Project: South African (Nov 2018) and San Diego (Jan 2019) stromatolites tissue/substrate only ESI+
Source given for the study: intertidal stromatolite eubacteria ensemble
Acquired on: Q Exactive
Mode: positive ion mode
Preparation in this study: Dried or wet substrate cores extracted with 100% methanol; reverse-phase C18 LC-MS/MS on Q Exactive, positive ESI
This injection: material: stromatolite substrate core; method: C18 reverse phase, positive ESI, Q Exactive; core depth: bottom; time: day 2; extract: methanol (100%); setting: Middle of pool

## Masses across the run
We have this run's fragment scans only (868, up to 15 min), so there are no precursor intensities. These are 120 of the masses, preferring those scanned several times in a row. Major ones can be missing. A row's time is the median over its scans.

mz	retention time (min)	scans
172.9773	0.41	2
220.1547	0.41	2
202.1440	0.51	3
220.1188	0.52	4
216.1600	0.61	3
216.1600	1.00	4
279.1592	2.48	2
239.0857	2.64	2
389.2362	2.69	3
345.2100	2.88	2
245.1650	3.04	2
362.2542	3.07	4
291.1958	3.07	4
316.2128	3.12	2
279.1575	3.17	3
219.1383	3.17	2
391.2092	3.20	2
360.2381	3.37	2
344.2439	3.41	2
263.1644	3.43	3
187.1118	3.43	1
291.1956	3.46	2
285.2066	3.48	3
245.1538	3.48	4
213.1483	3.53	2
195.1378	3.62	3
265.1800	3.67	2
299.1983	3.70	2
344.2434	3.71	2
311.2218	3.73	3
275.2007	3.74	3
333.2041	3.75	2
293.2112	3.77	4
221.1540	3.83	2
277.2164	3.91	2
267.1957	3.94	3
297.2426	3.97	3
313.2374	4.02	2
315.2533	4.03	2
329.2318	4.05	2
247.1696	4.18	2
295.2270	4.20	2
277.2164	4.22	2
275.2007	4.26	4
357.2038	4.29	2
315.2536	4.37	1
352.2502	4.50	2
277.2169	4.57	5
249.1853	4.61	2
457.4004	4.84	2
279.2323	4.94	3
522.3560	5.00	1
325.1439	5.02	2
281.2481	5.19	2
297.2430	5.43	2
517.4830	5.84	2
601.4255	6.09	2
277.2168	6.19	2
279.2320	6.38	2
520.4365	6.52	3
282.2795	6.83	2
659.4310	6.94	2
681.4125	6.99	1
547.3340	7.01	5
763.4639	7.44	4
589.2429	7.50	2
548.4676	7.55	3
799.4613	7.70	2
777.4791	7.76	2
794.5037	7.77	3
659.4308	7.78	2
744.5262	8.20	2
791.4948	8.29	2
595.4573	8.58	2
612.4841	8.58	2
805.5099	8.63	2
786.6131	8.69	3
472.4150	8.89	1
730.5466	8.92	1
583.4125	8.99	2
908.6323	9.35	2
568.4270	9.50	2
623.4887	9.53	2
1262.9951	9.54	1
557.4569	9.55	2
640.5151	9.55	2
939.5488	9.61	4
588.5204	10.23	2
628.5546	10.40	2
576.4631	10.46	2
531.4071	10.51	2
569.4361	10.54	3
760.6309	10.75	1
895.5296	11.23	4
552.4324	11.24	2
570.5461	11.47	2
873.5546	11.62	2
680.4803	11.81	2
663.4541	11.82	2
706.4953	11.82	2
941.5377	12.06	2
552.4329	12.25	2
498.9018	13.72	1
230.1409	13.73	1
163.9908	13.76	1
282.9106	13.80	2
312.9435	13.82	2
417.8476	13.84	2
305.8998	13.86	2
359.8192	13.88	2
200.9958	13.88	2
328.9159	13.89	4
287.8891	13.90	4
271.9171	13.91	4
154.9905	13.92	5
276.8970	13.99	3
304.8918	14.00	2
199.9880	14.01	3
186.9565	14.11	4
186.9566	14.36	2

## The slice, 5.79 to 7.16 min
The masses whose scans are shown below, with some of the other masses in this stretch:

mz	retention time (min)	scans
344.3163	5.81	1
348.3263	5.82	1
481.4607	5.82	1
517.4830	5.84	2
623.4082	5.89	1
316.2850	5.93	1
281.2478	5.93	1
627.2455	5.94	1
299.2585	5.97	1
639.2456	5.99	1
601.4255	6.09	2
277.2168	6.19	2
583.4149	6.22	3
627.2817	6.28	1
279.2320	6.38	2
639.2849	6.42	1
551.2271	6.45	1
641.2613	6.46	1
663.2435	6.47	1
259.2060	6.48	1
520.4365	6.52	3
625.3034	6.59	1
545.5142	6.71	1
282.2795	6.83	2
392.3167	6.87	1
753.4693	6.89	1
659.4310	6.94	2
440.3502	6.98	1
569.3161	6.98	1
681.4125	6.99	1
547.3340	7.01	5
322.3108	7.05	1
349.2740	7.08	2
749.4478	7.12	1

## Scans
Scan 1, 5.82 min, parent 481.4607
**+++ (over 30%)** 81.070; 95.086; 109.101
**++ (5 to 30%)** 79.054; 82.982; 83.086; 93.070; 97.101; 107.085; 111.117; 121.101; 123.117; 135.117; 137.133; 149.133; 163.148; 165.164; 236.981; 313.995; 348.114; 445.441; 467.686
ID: The ion is C31H61O3+. Confidence 0.99.
Annotated peaks:
- 79.054 C6H7+
- 81.070 C6H9+
- 83.086 C6H11+
- 93.070 C7H9+
- 95.086 C7H11+
- 97.101 C7H13+
- 107.085 C8H11+
- 109.101 C8H13+
- 111.117 C8H15+
- 121.101 C9H13+
- 123.117 C9H15+
- 135.117 C10H15+
- 137.133 C10H17+
- 149.133 C11H17+
- 163.148 C12H19+
- 165.164 C12H21+
- 445.441 C31H57O+ (2 H2O lost)
Ranked candidates:
- 19,27-dimethyl-28-oxononacosanoic acid, CC(=O)C(C)CCCCCCCC(C)CCCCCCCCCCCCCCCCCC(=O)O as [M+H]+ 0.06
- cyclohentriacontane-1,1,2,2-tetrol, OC1(O)CCCCCCCCCCCCCCCCCCCCCCCCCCCCCC1(O)O as [M+H-H2O]+ 0.04
- not listed 0.90

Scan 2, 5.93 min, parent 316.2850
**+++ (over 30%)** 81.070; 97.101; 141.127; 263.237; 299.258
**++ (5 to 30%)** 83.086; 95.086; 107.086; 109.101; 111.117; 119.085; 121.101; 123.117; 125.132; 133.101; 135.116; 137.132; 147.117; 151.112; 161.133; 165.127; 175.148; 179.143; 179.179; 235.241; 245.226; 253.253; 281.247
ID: The ion is C18H38NO3+. Confidence 1.00. Class: Fatty Acyls.
Annotated peaks:
- 81.070 C6H9+
- 83.086 C6H11+
- 95.086 C7H11+
- 97.101 C7H13+
- 107.086 C8H11+
- 109.101 C8H13+
- 111.117 C8H15+
- 119.085 C9H11+
- 121.101 C9H13+
- 123.117 C9H15+
- 125.132 C9H17+ (C9H21NO3 lost)
- 133.101 C10H13+
- 135.116 C10H15+
- 137.132 C10H17+
- 141.127 C9H17O+ (C9H21NO2 lost)
- 147.117 C11H15+
- 151.112 C10H15O+
- 161.133 C12H17+
- 165.127 C11H17O+
- 235.241 C17H31+
- 245.226 C18H29+
- 253.253 C17H33O+ (CH5NO2 lost)
- 263.237 C18H31O+ (2 H2O + NH3 lost)
- 281.247 C18H33O2+ (H2O + NH3 lost)
- 299.258 C18H35O3+ (NH3 lost)

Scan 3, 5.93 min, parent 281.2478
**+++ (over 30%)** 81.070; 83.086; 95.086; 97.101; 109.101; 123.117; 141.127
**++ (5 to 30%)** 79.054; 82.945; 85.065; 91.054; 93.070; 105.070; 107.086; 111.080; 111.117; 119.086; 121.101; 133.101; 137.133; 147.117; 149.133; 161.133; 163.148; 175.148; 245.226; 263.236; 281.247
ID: The ion is C18H33O2+. Confidence 1.00.
Annotated peaks:
- 79.054 C6H7+
- 81.070 C6H9+
- 83.086 C6H11+ (C12H22O2 lost)
- 85.065 C5H9O+ (C13H24O lost)
- 91.054 C7H7+
- 93.070 C7H9+ (C11H24O2 lost)
- 95.086 C7H11+ (C11H22O2 lost)
- 97.101 C7H13+ (C11H20O2 lost)
- 105.070 C8H9+
- 107.086 C8H11+ (C10H22O2 lost)
- 109.101 C8H13+ (C10H20O2 lost)
- 111.080 C7H11O+ (C11H22O lost)
- 111.117 C8H15+ (C10H18O2 lost)
- 119.086 C9H11+
- 121.101 C9H13+ (C9H20O2 lost)
- 123.117 C9H15+ (C9H18O2 lost)
- 133.101 C10H13+
- 137.133 C10H17+ (C8H16O2 lost)
- 141.127 C9H17O+ (C9H16O lost)
- 147.117 C11H15+
- 149.133 C11H17+ (C7H16O2 lost)
- 163.148 C12H19+ (C6H14O2 lost)
- 245.226 C18H29+ (2 H2O lost)
- 263.236 C18H31O+ (H2O lost)
- 281.247 precursor

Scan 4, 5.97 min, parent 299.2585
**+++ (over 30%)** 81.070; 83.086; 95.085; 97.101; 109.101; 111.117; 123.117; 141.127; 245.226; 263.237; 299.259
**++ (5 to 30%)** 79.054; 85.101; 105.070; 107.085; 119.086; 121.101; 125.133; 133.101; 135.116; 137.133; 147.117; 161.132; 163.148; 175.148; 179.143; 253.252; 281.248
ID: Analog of FA 18:2; mass difference +18.0106, +H2O. That gives C18H35O3+. The link is tentative.
Annotated peaks:
- 81.070 C6H9+
- 83.086 C6H11+
- 85.101 C6H13+
- 95.085 C7H11+
- 97.101 C7H13+
- 105.070 C8H9+
- 107.085 C8H11+
- 109.101 C8H13+ (C10H22O3 lost)
- 111.117 C8H15+ (C10H20O3 lost)
- 119.086 C9H11+
- 121.101 C9H13+
- 123.117 C9H15+ (C9H20O3 lost)
- 125.133 C9H17+ (C9H18O3 lost)
- 133.101 C10H13+
- 135.116 C10H15+
- 137.133 C10H17+ (C8H18O3 lost)
- 141.127 C9H17O+ (C9H18O2 lost)
- 147.117 C11H15+
- 161.132 C12H17+
- 163.148 C12H19+
- 245.226 C18H29+ (3 H2O lost)
- 263.237 C18H31O+ (2 H2O lost)
- 281.248 C18H33O2+ (H2O lost)
- 299.259 precursor

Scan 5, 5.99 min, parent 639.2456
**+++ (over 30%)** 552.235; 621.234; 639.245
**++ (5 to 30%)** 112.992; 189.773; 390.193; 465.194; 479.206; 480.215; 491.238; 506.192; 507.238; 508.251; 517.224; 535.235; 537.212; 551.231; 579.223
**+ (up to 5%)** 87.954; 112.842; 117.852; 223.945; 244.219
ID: Likely formula C35H34N4O8 ([M+H]+, ion C35H35N4O8+). Confidence 0.90. Class: Tetrapyrroles and derivatives.
Annotated peaks:
- 390.193 C24H26N2O3+•
- 506.192 C27H28N3O7+ (C8H7NO lost)
- 508.251 C33H34NO4+ (C2HN3O4 lost)
- 535.235 C32H31N4O4+ (C3H4O4 lost)
- 537.212 C31H29N4O5+ (C4H6O3 lost)
- 579.223 C33H31N4O6+ (C2H4O2 lost)
- 621.234 C35H33N4O7+ (H2O lost)
- 639.245 precursor

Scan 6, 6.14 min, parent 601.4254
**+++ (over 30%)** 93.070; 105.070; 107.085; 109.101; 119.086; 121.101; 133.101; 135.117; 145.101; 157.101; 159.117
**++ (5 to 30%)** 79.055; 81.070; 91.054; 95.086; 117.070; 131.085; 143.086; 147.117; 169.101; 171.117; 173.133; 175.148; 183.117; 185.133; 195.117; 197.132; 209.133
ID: The ion is C40H57O4+. Confidence 1.00. Class: Prenol lipids.
Annotated peaks:
- 79.055 C6H7+
- 81.070 C6H9+
- 91.054 C7H7+
- 93.070 C7H9+
- 95.086 C7H11+
- 105.070 C8H9+
- 107.085 C8H11+
- 109.101 C8H13+
- 117.070 C9H9+
- 119.086 C9H11+
- 121.101 C9H13+
- 131.085 C10H11+
- 133.101 C10H13+
- 135.117 C10H15+
- 143.086 C11H11+
- 145.101 C11H13+
- 147.117 C11H15+
- 157.101 C12H13+
- 159.117 C12H15+
- 169.101 C13H13+
- 171.117 C13H15+
- 173.133 C13H17+
- 175.148 C13H19+
- 183.117 C14H15+
- 185.133 C14H17+
- 195.117 C15H15+
- 197.132 C15H17+
- 209.133 C16H17+

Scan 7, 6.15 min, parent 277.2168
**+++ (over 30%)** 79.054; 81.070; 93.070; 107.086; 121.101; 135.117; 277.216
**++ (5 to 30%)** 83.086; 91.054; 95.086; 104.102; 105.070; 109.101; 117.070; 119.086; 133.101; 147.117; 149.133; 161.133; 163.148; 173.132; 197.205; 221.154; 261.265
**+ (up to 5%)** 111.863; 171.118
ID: The ion is C18H29O2+. Confidence 1.00.
Annotated peaks:
- 79.054 C6H7+ (C12H22O2 lost)
- 81.070 C6H9+ (C12H20O2 lost)
- 83.086 C6H11+ (C12H18O2 lost)
- 91.054 C7H7+ (C11H22O2 lost)
- 93.070 C7H9+ (C11H20O2 lost)
- 95.086 C7H11+ (C11H18O2 lost)
- 105.070 C8H9+ (C10H20O2 lost)
- 107.086 C8H11+ (C10H18O2 lost)
- 109.101 C8H13+ (C10H16O2 lost)
- 117.070 C9H9+ (C9H20O2 lost)
- 119.086 C9H11+ (C9H18O2 lost)
- 121.101 C9H13+ (C9H16O2 lost)
- 133.101 C10H13+ (C8H16O2 lost)
- 135.117 C10H15+ (C8H14O2 lost)
- 147.117 C11H15+ (C7H14O2 lost)
- 149.133 C11H17+ (C7H12O2 lost)
- 161.133 C12H17+ (C6H12O2 lost)
- 163.148 C12H19+ (C6H10O2 lost)
- 173.132 C13H17+ (C5H12O2 lost)
- 221.154 C14H21O2+ (C4H8 lost)
- 277.216 precursor

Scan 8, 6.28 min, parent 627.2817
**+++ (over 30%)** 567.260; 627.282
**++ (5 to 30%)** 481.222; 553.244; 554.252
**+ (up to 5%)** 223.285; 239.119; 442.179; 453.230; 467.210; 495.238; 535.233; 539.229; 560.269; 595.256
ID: Likely formula C35H38N4O7 ([M+H]+, ion C35H39N4O7+). Confidence 0.97. Class: Tetrapyrroles and derivatives.
Annotated peaks:
- 239.119 C15H15N2O+
- 481.222 C28H33O7+ (C7H6N4 lost)
- 535.233 C32H31N4O4+ (C3H8O3 lost)
- 539.229 C31H31N4O5+ (C4H8O2 lost)
- 553.244 C32H33N4O5+ (C3H6O2 lost)
- 567.260 C33H35N4O5+ (C2H4O2 lost)
- 595.256 C34H35N4O6+ (CH4O lost)
- 627.282 precursor
Ranked candidates for C35H38N4O7 [M+H]+:
- CCC1c2cc3[nH]c4c(c3C)C(=O)C(O)(C(=O)OC)c4c3nc(cc4[nH]c(cc(n2)C1C)c(C(C)=O)c4C)C(C)C3CCC(=O)O 0.15
- not listed 0.85

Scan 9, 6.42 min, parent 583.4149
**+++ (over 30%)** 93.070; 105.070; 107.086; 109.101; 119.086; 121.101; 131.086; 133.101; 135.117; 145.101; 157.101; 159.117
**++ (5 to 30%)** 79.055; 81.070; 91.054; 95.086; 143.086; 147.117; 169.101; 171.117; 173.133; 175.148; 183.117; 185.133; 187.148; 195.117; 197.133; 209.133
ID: Likely formula C40H54O3 ([M+H]+, ion C40H55O3+). Confidence 0.81. Class: Prenol lipids.
Annotated peaks:
- 79.055 C6H7+
- 81.070 C6H9+
- 91.054 C7H7+
- 93.070 C7H9+
- 95.086 C7H11+
- 105.070 C8H9+
- 107.086 C8H11+
- 109.101 C8H13+
- 119.086 C9H11+
- 121.101 C9H13+
- 131.086 C10H11+
- 133.101 C10H13+
- 135.117 C10H15+
- 143.086 C11H11+
- 145.101 C11H13+
- 147.117 C11H15+
- 157.101 C12H13+
- 159.117 C12H15+
- 169.101 C13H13+
- 171.117 C13H15+
- 173.133 C13H17+
- 175.148 C13H19+
- 183.117 C14H15+
- 185.133 C14H17+
- 187.148 C14H19+
- 195.117 C15H15+
- 197.133 C15H17+
- 209.133 C16H17+

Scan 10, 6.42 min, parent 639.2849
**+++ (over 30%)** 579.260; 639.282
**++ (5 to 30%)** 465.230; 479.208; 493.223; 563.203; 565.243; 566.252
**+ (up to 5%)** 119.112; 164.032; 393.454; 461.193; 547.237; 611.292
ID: Likely formula C36H38N4O7 ([M+H]+, ion C36H39N4O7+). Confidence 0.73. Class: Tetrapyrroles and derivatives.
Annotated peaks:
- 493.223 C30H29N4O3+ (C6H10O4 lost)
- 565.243 C33H33N4O5+ (C3H6O2 lost)
- 579.260 C34H35N4O5+ (C2H4O2 lost)
- 639.282 precursor

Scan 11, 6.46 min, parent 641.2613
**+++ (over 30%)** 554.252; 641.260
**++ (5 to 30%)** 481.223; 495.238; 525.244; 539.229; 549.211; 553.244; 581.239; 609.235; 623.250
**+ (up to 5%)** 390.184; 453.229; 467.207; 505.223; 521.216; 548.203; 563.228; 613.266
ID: Likely formula C35H36N4O8 ([M+H]+, ion C35H37N4O8+). Confidence 0.96. Class: Tetrapyrroles and derivatives.
Annotated peaks:
- 521.216 C30H33O8+ (C5H4N4 lost)
- 539.229 C31H31N4O5+ (C4H6O3 lost)
- 549.211 C29H31N3O8+•
- 553.244 C32H33N4O5+ (C3H4O3 lost)
- 563.228 C33H31N4O5+ (C2H6O3 lost)
- 581.239 C33H33N4O6+ (C2H4O2 lost)
- 609.235 C34H33N4O7+ (CH4O lost)
- 623.250 C35H35N4O7+ (H2O lost)
- 641.260 precursor

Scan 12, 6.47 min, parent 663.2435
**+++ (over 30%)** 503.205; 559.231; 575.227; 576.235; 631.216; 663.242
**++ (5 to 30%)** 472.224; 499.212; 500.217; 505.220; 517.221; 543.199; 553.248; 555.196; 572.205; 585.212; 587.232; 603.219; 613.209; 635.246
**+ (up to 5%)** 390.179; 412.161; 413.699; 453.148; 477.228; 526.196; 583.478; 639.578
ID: Comes out with scan 11, and together they fit one molecule, C35H36N4O8, as [M+H]+ there and [M+Na]+ here. So this ion is probably C35H36N4NaO8+.
Annotated peaks:
- 390.179 C21H25N3NaO3+
- 575.227 C32H32N4NaO5+ (C3H4O3 lost)
- 587.232 C35H31N4O5+
- 603.219 C33H32N4NaO6+ (C2H4O2 lost)
- 631.216 C34H32N4NaO7+ (CH4O lost)
- 635.246 C34H36N4NaO7+ (CO lost)
- 663.242 precursor

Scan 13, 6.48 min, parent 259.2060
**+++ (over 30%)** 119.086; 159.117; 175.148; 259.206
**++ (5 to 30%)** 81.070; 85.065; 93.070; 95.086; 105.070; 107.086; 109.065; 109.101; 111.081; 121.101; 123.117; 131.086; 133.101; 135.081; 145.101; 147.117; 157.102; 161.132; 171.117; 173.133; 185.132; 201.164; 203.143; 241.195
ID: The ion is C18H27O+. Confidence 1.00. Class: Prenol lipids.
Annotated peaks:
- 81.070 C6H9+ (C12H18O lost)
- 85.065 C5H9O+ (C13H18 lost)
- 93.070 C7H9+ (C11H18O lost)
- 95.086 C7H11+ (C11H16O lost)
- 105.070 C8H9+ (C10H18O lost)
- 107.086 C8H11+ (C10H16O lost)
- 109.065 C7H9O+ (C11H18 lost)
- 109.101 C8H13+ (C10H14O lost)
- 111.081 C7H11O+ (C11H16 lost)
- 119.086 C9H11+ (C9H16O lost)
- 121.101 C9H13+ (C9H14O lost)
- 123.117 C9H15+ (C9H12O lost)
- 131.086 C10H11+ (C8H16O lost)
- 133.101 C10H13+ (C8H14O lost)
- 135.081 C9H11O+ (C9H16 lost)
- 145.101 C11H13+ (C7H14O lost)
- 147.117 C11H15+ (C7H12O lost)
- 157.102 C12H13+ (C6H14O lost)
- 159.117 C12H15+ (C6H12O lost)
- 161.132 C12H17+ (C6H10O lost)
- 171.117 C13H15+ (C5H12O lost)
- 173.133 C13H17+ (C5H10O lost)
- 175.148 C13H19+ (C5H8O lost)
- 185.132 C14H17+ (C4H10O lost)
- 201.164 C15H21+ (C3H6O lost)
- 203.143 C14H19O+ (C4H8 lost)
- 241.195 C18H25+ (H2O lost)
- 259.206 precursor

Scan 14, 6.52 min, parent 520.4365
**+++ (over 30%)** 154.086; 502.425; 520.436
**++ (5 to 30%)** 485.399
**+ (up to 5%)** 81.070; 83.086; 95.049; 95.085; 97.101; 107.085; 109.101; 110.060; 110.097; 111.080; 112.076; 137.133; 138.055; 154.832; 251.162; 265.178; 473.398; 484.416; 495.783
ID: The ion is C32H58NO4+. Confidence 0.99.
Annotated peaks:
- 81.070 C6H9+
- 95.049 C6H7O+
- 95.085 C7H11+
- 109.101 C8H13+
- 110.060 C6H8NO+
- 111.080 C7H11O+
- 112.076 C6H10NO+
- 138.055 C7H8NO2+
- 154.086 C8H12NO2+
- 473.398 C31H53O3+ (CH5NO lost)
- 484.416 C32H54NO2+ (2 H2O lost)
- 485.399 C32H53O3+ (H2O + NH3 lost)
- 502.425 C32H56NO3+ (H2O lost)
- 520.436 precursor

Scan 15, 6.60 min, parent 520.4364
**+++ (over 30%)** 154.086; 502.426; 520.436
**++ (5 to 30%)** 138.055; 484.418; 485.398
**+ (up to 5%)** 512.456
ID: The ion is C32H58NO4+. Confidence 0.99.
Annotated peaks:
- 138.055 C7H8NO2+
- 154.086 C8H12NO2+
- 485.398 C32H53O3+ (H2O + NH3 lost)
- 502.426 C32H56NO3+ (H2O lost)
- 520.436 precursor

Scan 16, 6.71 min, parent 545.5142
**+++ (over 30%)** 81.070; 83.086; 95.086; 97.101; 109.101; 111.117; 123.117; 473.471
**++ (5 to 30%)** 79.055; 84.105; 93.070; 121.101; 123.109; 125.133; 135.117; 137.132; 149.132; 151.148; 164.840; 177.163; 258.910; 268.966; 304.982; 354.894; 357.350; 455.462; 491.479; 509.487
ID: Likely formula C33H68O5 ([M+H]+, ion C33H69O5+). Confidence 0.97.
Annotated peaks:
- 79.055 C6H7+
- 81.070 C6H9+
- 83.086 C6H11+
- 93.070 C7H9+
- 95.086 C7H11+
- 97.101 C7H13+
- 109.101 C8H13+
- 111.117 C8H15+
- 121.101 C9H13+
- 123.117 C9H15+
- 125.133 C9H17+
- 135.117 C10H15+
- 137.132 C10H17+
- 149.132 C11H17+
- 151.148 C11H19+
- 455.462 C33H59+
- 473.471 C33H61O+

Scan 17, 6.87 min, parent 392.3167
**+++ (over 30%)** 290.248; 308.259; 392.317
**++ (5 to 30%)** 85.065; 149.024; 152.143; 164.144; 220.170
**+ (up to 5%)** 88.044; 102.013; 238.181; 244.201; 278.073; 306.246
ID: Likely formula C24H41NO3 ([M+H]+, ion C24H42NO3+). Confidence 0.91.
Annotated peaks:
- 85.065 C5H9O+
- 149.024 C8H5O3+
- 152.143 C10H18N+
- 164.144 C11H18N+
- 220.170 C14H22NO+ (C10H20O2 lost)
- 290.248 C19H32NO+ (C5H10O2 lost)
- 308.259 C19H34NO2+ (C5H8O lost)
- 392.317 precursor

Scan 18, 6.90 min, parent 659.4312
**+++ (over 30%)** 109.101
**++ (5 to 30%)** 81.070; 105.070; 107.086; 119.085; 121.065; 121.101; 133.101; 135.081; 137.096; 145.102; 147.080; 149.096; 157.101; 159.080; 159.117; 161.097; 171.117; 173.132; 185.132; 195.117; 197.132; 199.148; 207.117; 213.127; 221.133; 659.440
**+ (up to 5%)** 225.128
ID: Level 2: Fucoxanthin | C42H58O6 | [M+H]+ | CC(=O)OC1CC(C)(C)C(=C=CC(C)=CC=CC(C)=CC=CC=C(C)C=CC=C(C)C(=O)CC23OC2(C)CC(O)CC3(C)C)C(C)(O)C1. (Prenol lipids).
Annotated peaks:
- 81.070 C6H9+
- 105.070 C8H9+
- 107.086 C8H11+
- 109.101 C8H13+
- 119.085 C9H11+
- 121.101 C9H13+
- 133.101 C10H13+
- 135.081 C9H11O+
- 137.096 C9H13O+
- 145.102 C11H13+
- 147.080 C10H11O+
- 149.096 C10H13O+
- 157.101 C12H13+
- 159.080 C11H11O+
- 159.117 C12H15+
- 161.097 C11H13O+
- 171.117 C13H15+
- 173.132 C13H17+
- 185.132 C14H17+
- 195.117 C15H15+
- 197.132 C15H17+
- 199.148 C15H19+
- 207.117 C16H15+
- 213.127 C15H17O+
- 221.133 C17H17+
- 225.128 C16H17O+

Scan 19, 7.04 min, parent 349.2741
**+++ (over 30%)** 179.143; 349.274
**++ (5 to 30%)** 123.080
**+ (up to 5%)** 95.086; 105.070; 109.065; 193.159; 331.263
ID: The ion is C22H37O3+. Confidence 1.00.
Annotated peaks:
- 109.065 C7H9O+
- 123.080 C8H11O+
- 179.143 C12H19O+ (C10H18O2 lost)
- 331.263 C22H35O2+ (H2O lost)
- 349.274 precursor

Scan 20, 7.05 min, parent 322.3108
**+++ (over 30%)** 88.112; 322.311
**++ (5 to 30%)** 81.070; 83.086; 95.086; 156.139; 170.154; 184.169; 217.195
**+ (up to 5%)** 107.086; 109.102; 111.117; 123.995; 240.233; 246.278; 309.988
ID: Likely formula C21H39NO ([M+H]+, ion C21H40NO+). Confidence 0.88.
Annotated peaks:
- 81.070 C6H9+
- 83.086 C6H11+
- 88.112 C5H14N+
- 95.086 C7H11+
- 109.102 C8H13+
- 156.139 C9H18NO+ (C12H22 lost)
- 170.154 C10H20NO+ (C11H20 lost)
- 184.169 C11H22NO+ (C10H18 lost)
- 240.233 C15H30NO+ (C6H10 lost)
- 322.311 precursor
Ranked candidates for C21H39NO [M+H]+:
- CCCCCC=CCC=CCCCCCC(=O)NCCCCC (in silico) 0.11
- not listed 0.89

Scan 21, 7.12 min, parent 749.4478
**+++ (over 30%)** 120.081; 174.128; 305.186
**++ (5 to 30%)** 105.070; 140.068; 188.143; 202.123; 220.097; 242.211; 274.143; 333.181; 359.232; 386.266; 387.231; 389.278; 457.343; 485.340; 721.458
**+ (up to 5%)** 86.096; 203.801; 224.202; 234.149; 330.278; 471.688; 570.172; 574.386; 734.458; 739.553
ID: Likely formula C42H60N4O8 ([M+H]+, ion C42H61N4O8+). Confidence 0.93. Class: Peptidomimetics.
Annotated peaks:
- 86.096 C5H12N+
- 105.070 C8H9+
- 120.081 C8H10N+
- 174.128 C12H16N+
- 188.143 C13H18N+
- 202.123 C13H16NO+
- 220.097 C12H14NO3+
- 224.202 C14H26NO+
- 242.211 C14H28NO2+
- 274.143 C16H20NO3+
- 305.186 C17H25N2O3+
- 333.181 C18H25N2O4+
- 359.232 C21H31N2O3+
- 457.343 C28H45N2O3+
- 574.386 C32H52N3O6+ (C10H9NO2 lost)

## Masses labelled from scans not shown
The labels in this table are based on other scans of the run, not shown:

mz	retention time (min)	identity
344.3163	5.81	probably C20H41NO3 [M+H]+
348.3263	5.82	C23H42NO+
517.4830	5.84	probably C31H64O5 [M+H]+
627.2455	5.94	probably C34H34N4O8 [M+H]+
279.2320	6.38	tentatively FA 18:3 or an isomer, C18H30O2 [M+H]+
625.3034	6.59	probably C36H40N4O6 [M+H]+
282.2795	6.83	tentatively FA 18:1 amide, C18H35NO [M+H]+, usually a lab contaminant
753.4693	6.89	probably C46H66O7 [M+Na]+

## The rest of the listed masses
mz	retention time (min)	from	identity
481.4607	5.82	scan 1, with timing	probably [M+H-2H2O]+ of the molecule that gives 517.4830 (C31H64O5)
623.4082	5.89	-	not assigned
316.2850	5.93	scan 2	C18H38NO3+
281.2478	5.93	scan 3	C18H33O2+
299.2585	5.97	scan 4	C18H35O3+
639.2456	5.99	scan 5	probably C35H34N4O8 [M+H]+
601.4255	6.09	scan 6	C40H57O4+
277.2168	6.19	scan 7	C18H29O2+
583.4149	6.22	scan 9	probably C40H54O3 [M+H]+
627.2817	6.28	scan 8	probably C35H38N4O7 [M+H]+
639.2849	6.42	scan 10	probably C36H38N4O7 [M+H]+
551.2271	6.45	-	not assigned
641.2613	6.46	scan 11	probably C35H36N4O8 [M+H]+
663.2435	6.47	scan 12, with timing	probably [M+Na]+ of the molecule that gives 641.2613 (C35H36N4O8)
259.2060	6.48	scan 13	C18H27O+
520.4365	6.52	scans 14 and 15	C32H58NO4+
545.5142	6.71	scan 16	probably C33H68O5 [M+H]+
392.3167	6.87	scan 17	probably C24H41NO3 [M+H]+
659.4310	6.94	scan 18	putatively Fucoxanthin, C42H58O6 [M+H]+
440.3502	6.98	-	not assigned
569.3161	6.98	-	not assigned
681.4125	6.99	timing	probably [M+Na]+ of the molecule that gives 659.4310 (putatively Fucoxanthin)
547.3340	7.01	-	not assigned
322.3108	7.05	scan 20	probably C21H39NO [M+H]+
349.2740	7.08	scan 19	C22H37O3+
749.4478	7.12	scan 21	probably C42H60N4O8 [M+H]+

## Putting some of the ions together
- At 5.84 min, 2 masses probably come from one molecule, C31H64O5: 517.4830 [M+H]+ and 481.4607 [M+H-2H2O]+.
- At 6.46 min, 2 masses probably come from one molecule, C35H36N4O8: 641.2613 [M+H]+ and 663.2435 [M+Na]+.
- At 6.94 min, 2 masses probably come from one molecule, putatively Fucoxanthin (C42H58O6): 659.4310 [M+H]+ and 681.4125 [M+Na]+.